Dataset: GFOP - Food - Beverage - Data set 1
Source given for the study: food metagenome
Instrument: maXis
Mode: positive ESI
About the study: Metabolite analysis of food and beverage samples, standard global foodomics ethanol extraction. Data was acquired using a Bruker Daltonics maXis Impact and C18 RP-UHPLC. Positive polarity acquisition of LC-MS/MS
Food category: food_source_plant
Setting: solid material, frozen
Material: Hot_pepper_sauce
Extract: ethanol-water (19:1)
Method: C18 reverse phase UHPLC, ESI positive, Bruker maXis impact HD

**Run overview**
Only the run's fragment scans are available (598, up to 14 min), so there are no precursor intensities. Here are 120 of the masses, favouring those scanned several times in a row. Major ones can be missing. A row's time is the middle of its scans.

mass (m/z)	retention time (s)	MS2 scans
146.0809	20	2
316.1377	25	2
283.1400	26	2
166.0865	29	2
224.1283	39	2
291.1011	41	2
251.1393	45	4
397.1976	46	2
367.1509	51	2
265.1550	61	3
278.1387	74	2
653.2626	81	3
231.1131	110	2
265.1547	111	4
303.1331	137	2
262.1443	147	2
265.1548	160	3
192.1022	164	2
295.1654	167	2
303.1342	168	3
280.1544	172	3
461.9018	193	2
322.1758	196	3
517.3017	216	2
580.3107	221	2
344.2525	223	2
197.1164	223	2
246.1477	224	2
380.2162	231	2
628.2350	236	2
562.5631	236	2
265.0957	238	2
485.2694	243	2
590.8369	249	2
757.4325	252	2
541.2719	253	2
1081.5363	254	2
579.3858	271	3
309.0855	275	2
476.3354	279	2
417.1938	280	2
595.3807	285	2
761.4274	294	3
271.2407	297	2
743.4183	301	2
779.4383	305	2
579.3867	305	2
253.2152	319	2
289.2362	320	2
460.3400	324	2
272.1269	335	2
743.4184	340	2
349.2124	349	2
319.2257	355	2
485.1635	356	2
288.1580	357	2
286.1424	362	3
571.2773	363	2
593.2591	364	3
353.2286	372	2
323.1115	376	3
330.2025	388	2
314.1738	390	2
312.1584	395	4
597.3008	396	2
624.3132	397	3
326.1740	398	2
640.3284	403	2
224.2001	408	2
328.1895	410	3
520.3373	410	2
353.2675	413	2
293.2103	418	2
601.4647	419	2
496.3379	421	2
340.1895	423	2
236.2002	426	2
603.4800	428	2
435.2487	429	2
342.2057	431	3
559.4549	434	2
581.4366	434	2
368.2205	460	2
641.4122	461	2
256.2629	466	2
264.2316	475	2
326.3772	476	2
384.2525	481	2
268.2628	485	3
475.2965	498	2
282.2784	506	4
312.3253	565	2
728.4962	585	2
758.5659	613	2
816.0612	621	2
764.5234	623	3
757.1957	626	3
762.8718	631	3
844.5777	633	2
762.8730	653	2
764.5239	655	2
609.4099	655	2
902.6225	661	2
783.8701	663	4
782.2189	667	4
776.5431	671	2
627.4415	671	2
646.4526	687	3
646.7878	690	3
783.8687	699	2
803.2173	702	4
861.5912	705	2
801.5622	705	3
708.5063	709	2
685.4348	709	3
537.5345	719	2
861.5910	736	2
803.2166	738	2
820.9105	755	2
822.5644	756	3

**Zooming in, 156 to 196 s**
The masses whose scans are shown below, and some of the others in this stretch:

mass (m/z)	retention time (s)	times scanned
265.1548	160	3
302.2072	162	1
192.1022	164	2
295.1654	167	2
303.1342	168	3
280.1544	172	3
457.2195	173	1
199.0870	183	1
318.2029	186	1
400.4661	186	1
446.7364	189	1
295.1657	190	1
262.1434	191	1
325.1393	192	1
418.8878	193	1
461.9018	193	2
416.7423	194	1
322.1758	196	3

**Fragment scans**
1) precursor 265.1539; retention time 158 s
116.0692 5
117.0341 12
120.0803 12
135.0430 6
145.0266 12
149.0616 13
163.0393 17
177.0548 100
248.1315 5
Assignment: Level 3: C14H20N2O3 | [M+H]+ | Feruloylputrescine or isomer | COc1cc(C=CC(=O)NCCCCN)ccc1O.
Fragment ions: 117.0341: C8H5O+; 135.0430: C8H7O2+; 163.0393: C9H7O3+; 177.0548: C10H9O3+ loss of C4H12N2

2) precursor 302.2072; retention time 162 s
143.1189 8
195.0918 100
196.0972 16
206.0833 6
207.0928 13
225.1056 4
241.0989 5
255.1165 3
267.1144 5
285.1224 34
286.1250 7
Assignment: C14H28N3O4+; most likely C14H27N3O4 as [M+H]+. No structure assigned. Some main peaks are unassigned, so the spectrum may be mixed.

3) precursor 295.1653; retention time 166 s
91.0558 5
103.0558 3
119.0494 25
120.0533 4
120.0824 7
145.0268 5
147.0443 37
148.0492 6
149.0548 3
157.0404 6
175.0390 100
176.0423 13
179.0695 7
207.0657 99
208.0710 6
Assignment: Ion formula C15H23N2O4+; adduct and structure open.
Fragment ions: 119.0494: C8H7O+; 147.0443: C9H7O2+; 179.0695: C10H11O3+; 207.0657: C11H11O4+ loss of C4H12N2

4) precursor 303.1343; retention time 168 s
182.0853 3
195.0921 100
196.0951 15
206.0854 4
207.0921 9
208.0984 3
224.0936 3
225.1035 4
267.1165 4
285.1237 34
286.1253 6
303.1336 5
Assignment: Tentatively Aspergillspin B, OCC(O)C(O)CC(O)c1nccc2c1[nH]c1ccccc12 (C16H18N2O4, [M+H]+). Likely class: Harmala alkaloids.
Chance of each structure for C16H18N2O4 [M+H]+: Aspergillspin B, OCC(O)C(O)CC(O)c1nccc2c1[nH]c1ccccc12 (0.63); none of these (0.37)
Fragment ions: 195.0921: C13H11N2+; 207.0921: C14H11N2+; 285.1237: C16H17N2O3+ loss of H2O; 303.1336: C16H19N2O4+ precursor

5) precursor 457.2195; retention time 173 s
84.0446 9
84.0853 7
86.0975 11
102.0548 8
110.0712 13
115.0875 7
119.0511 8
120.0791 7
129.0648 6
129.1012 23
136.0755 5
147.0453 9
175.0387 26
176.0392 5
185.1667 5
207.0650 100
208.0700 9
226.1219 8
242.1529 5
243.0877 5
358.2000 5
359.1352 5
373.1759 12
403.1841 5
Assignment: C21H33N2O9+; most likely C21H32N2O9 as [M+H]+. No structure assigned. This scan alone may not settle the call.
Chance of each structure for C21H32N2O9 [M+H]+: COc1cc(C=CC(=O)NCCCCNCC(=O)C(O)C(O)C(O)CO)cc(OC)c1O (in silico) (0.15); none of these (0.85)
Fragment ions: 84.0446: C4H6NO+; 102.0548: C4H8NO2+; 129.0648: C5H9N2O2+; 129.1012: C6H13N2O+; 136.0755: C8H10NO+; 175.0387: C10H7O3+; 207.0650: C11H11O4+; 226.1219: C15H16NO+; 242.1529: C16H20NO+; 373.1759: C20H25N2O5+; 403.1841: C21H27N2O6+ loss of 3 H2O

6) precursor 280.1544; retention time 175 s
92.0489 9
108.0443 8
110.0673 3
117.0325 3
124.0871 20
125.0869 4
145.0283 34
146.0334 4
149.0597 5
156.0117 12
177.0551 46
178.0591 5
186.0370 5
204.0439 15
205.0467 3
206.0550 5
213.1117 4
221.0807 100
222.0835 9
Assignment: Likely Feruloylcholine, COc1cc(C=CC(=O)OCC[N+](C)(C)C)ccc1O (C15H22NO4, [M]+). Likely class: Cinnamic acids and derivatives.
Chance of each structure for C15H22NO4 [M]+: Feruloylcholine, COc1cc(C=CC(=O)OCC[N+](C)(C)C)ccc1O (0.75); COc1ccc(C=CC(=O)OCC[N+](C)(C)C)cc1O (0.05); none of these (0.20)
Fragment ions: 92.0489: C6H6N+; 108.0443: C6H6NO+; 145.0283: C9H5O2+; 149.0597: C9H9O2+ from *C=Cc1ccc(O)c(OC)c1; 177.0551: C10H9O3+ feruloyl acylium; 213.1117: C11H17O4+ loss of C4H5N; 221.0807: C12H13O4+ from *CCOC(=O)C=Cc1ccc(O)c(OC)c1

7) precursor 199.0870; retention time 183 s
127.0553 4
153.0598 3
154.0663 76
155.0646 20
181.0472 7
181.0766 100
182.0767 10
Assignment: Mass differences fit H2O to 181.0766, CH3NO to 154.0663. No formula scored well. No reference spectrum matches.

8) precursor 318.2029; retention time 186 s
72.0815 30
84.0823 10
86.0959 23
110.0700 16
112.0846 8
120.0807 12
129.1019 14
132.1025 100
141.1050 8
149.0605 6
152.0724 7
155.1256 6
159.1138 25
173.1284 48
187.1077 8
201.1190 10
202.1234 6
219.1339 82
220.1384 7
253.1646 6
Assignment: Fragments with one fitting formula: 129.1019 C6H13N2O+, 120.0807 C8H10N+, 86.0959 C5H12N+, 72.0815 C4H10N+. No formula scored well. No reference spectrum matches.

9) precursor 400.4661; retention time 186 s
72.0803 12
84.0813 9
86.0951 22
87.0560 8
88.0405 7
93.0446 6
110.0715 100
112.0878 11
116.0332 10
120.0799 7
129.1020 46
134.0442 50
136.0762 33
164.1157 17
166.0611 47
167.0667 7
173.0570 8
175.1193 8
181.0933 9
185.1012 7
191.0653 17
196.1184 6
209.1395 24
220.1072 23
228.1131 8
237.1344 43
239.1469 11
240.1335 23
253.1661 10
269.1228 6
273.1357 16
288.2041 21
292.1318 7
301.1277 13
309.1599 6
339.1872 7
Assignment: Fragments with one fitting formula: 129.1020 C6H13N2O+, 120.0799 C8H10N+, 116.0332 C4H6NO3+, 93.0446 C5H5N2+, 87.0560 C3H7N2O+, 84.0813 C5H10N+, 72.0803 C4H10N+. No formula scored well. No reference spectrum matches.

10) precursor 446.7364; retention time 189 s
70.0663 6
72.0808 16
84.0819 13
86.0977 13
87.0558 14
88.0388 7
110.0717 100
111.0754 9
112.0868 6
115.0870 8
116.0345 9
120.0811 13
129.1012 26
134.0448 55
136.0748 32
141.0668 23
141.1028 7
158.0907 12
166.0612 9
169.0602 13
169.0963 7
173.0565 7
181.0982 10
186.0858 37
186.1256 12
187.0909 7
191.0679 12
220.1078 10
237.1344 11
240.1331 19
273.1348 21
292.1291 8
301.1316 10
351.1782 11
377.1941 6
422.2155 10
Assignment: Fragments with one fitting formula: 169.0602 C7H9N2O3+, 120.0811 C8H10N+, 116.0345 C4H6NO3+, 115.0870 C5H11N2O+, 88.0388 C3H6NO2+, 87.0558 C3H7N2O+, 72.0808 C4H10N+. No formula scored well. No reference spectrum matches.

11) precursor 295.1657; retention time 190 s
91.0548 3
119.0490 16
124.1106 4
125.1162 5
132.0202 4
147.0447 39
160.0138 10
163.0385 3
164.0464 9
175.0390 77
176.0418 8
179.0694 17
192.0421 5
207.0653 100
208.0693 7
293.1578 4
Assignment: Likely Sinapoylputrescine, COc1cc(C=CC(=O)NCCCCN)cc(OC)c1O (C15H22N2O4, [M+H]+).
Chance of each structure for C15H22N2O4 [M+H]+: Sinapoylputrescine, COc1cc(C=CC(=O)NCCCCN)cc(OC)c1O (0.76); none of these (0.24)
Fragment ions: 119.0490: C8H7O+; 179.0694: C10H11O3+ from *C=Cc1cc(OC)c(O)c(OC)c1; 207.0653: C11H11O4+ from *C(=O)C=Cc1cc(OC)c(O)c(OC)c1

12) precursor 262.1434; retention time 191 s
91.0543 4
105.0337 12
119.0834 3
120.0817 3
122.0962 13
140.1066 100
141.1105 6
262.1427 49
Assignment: C15H20NO3+; most likely C15H19NO3 as [M+H]+. No structure assigned. Likely class: Benzene and substituted derivatives.
Chance of each structure for C15H19NO3 [M+H]+: CN1C2CC(O)CC1C(OC(=O)c1ccccc1)C2 (0.10); CN1C2CC(OC(=O)c3ccccc3)CC1C(O)C2 (0.06); Hydroxytropacocaine, CN1C2CCC1(O)CC(OC(=O)c1ccccc1)C2 (0.03); none of these (0.81)
Fragment ions: 105.0337: C7H5O+; 122.0962: C8H12N+; 140.1066: C8H14NO+; 262.1427: C15H20NO3+ precursor

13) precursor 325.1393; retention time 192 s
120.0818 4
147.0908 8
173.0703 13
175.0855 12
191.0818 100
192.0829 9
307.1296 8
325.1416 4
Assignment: Likely Quinoxalinedione + 2Methyl +, Cc1cc2[nH]c(=O)c(=O)n(CC(O)C(O)C(O)CO)c2cc1C (C15H20N2O6, [M+H]+). Likely class: Diazanaphthalenes.
Chance of each structure for C15H20N2O6 [M+H]+: Quinoxalinedione + 2Methyl +, Cc1cc2[nH]c(=O)c(=O)n(CC(O)C(O)C(O)CO)c2cc1C (0.78); Cc1cc2[nH]c(=O)c(=O)[nH]c2c(CC(O)C(O)C(O)CO)c1C (0.05); none of these (0.17)
Fragment ions: 147.0908: C9H11N2+; 173.0703: C10H9N2O+; 175.0855: C10H11N2O+; 191.0818: C10H11N2O2+ from *n1c(=O)c(=O)[nH]c2cc(C)c(C)cc21; 307.1296: C15H19N2O5+ loss of H2O; 325.1416: C15H21N2O6+ precursor

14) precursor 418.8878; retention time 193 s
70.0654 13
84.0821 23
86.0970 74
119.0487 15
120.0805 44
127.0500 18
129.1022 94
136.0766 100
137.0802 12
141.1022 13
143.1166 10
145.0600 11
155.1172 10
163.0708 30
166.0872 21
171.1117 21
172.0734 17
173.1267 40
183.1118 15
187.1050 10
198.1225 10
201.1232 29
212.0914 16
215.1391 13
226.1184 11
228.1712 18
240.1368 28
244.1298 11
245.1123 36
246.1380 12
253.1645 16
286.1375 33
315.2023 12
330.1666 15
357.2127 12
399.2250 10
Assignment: Fragments with one fitting formula: 145.0600 C5H9N2O3+, 141.1022 C7H13N2O+, 129.1022 C6H13N2O+, 127.0500 C5H7N2O2+, 120.0805 C8H10N+, 86.0970 C5H12N+, 70.0654 C4H8N+. No formula scored well. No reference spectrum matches.

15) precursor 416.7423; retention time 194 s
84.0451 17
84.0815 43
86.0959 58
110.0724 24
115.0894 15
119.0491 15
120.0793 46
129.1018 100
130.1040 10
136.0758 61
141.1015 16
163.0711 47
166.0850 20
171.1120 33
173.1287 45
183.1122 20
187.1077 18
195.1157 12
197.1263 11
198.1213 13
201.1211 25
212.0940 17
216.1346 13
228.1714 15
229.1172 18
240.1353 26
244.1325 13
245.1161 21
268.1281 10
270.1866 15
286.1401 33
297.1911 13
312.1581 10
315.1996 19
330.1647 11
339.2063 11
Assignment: Fragments with one fitting formula: 136.0758 C8H10NO+, 86.0959 C5H12N+. No formula scored well. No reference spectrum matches.

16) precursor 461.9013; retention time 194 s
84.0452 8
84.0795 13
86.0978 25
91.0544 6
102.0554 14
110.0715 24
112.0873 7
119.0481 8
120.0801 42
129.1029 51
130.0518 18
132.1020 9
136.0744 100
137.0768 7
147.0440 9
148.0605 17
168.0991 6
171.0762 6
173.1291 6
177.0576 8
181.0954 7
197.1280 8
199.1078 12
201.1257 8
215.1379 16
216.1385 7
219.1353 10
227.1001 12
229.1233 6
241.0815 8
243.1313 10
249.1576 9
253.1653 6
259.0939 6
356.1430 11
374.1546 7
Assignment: Fragments with one fitting formula: 132.1020 C6H14NO2+, 120.0801 C8H10N+, 102.0554 C4H8NO2+, 91.0544 C7H7+. No formula scored well. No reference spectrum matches.

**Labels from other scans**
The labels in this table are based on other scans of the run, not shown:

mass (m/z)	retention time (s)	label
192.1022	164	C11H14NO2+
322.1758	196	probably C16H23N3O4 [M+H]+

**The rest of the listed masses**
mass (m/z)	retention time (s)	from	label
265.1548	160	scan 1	tentatively Feruloylputrescine or an isomer, C14H20N2O3 [M+H]+
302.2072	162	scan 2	probably C14H27N3O4 [M+H]+ (the spectrum may be mixed)
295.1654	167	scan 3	C15H23N2O4+
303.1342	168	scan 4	tentatively Aspergillspin B, C16H18N2O4 [M+H]+
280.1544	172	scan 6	likely Feruloylcholine, C15H22NO4 [M]+
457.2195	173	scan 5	probably C21H32N2O9 [M+H]+
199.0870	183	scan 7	unknown
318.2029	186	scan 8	unknown
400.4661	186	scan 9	unknown
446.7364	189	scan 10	unknown
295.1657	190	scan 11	likely Sinapoylputrescine, C15H22N2O4 [M+H]+
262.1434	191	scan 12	probably C15H19NO3 [M+H]+
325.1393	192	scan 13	likely Quinoxalinedione + 2Methyl +, C15H20N2O6 [M+H]+
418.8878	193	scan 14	unknown
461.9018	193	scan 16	unknown
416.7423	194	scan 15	unknown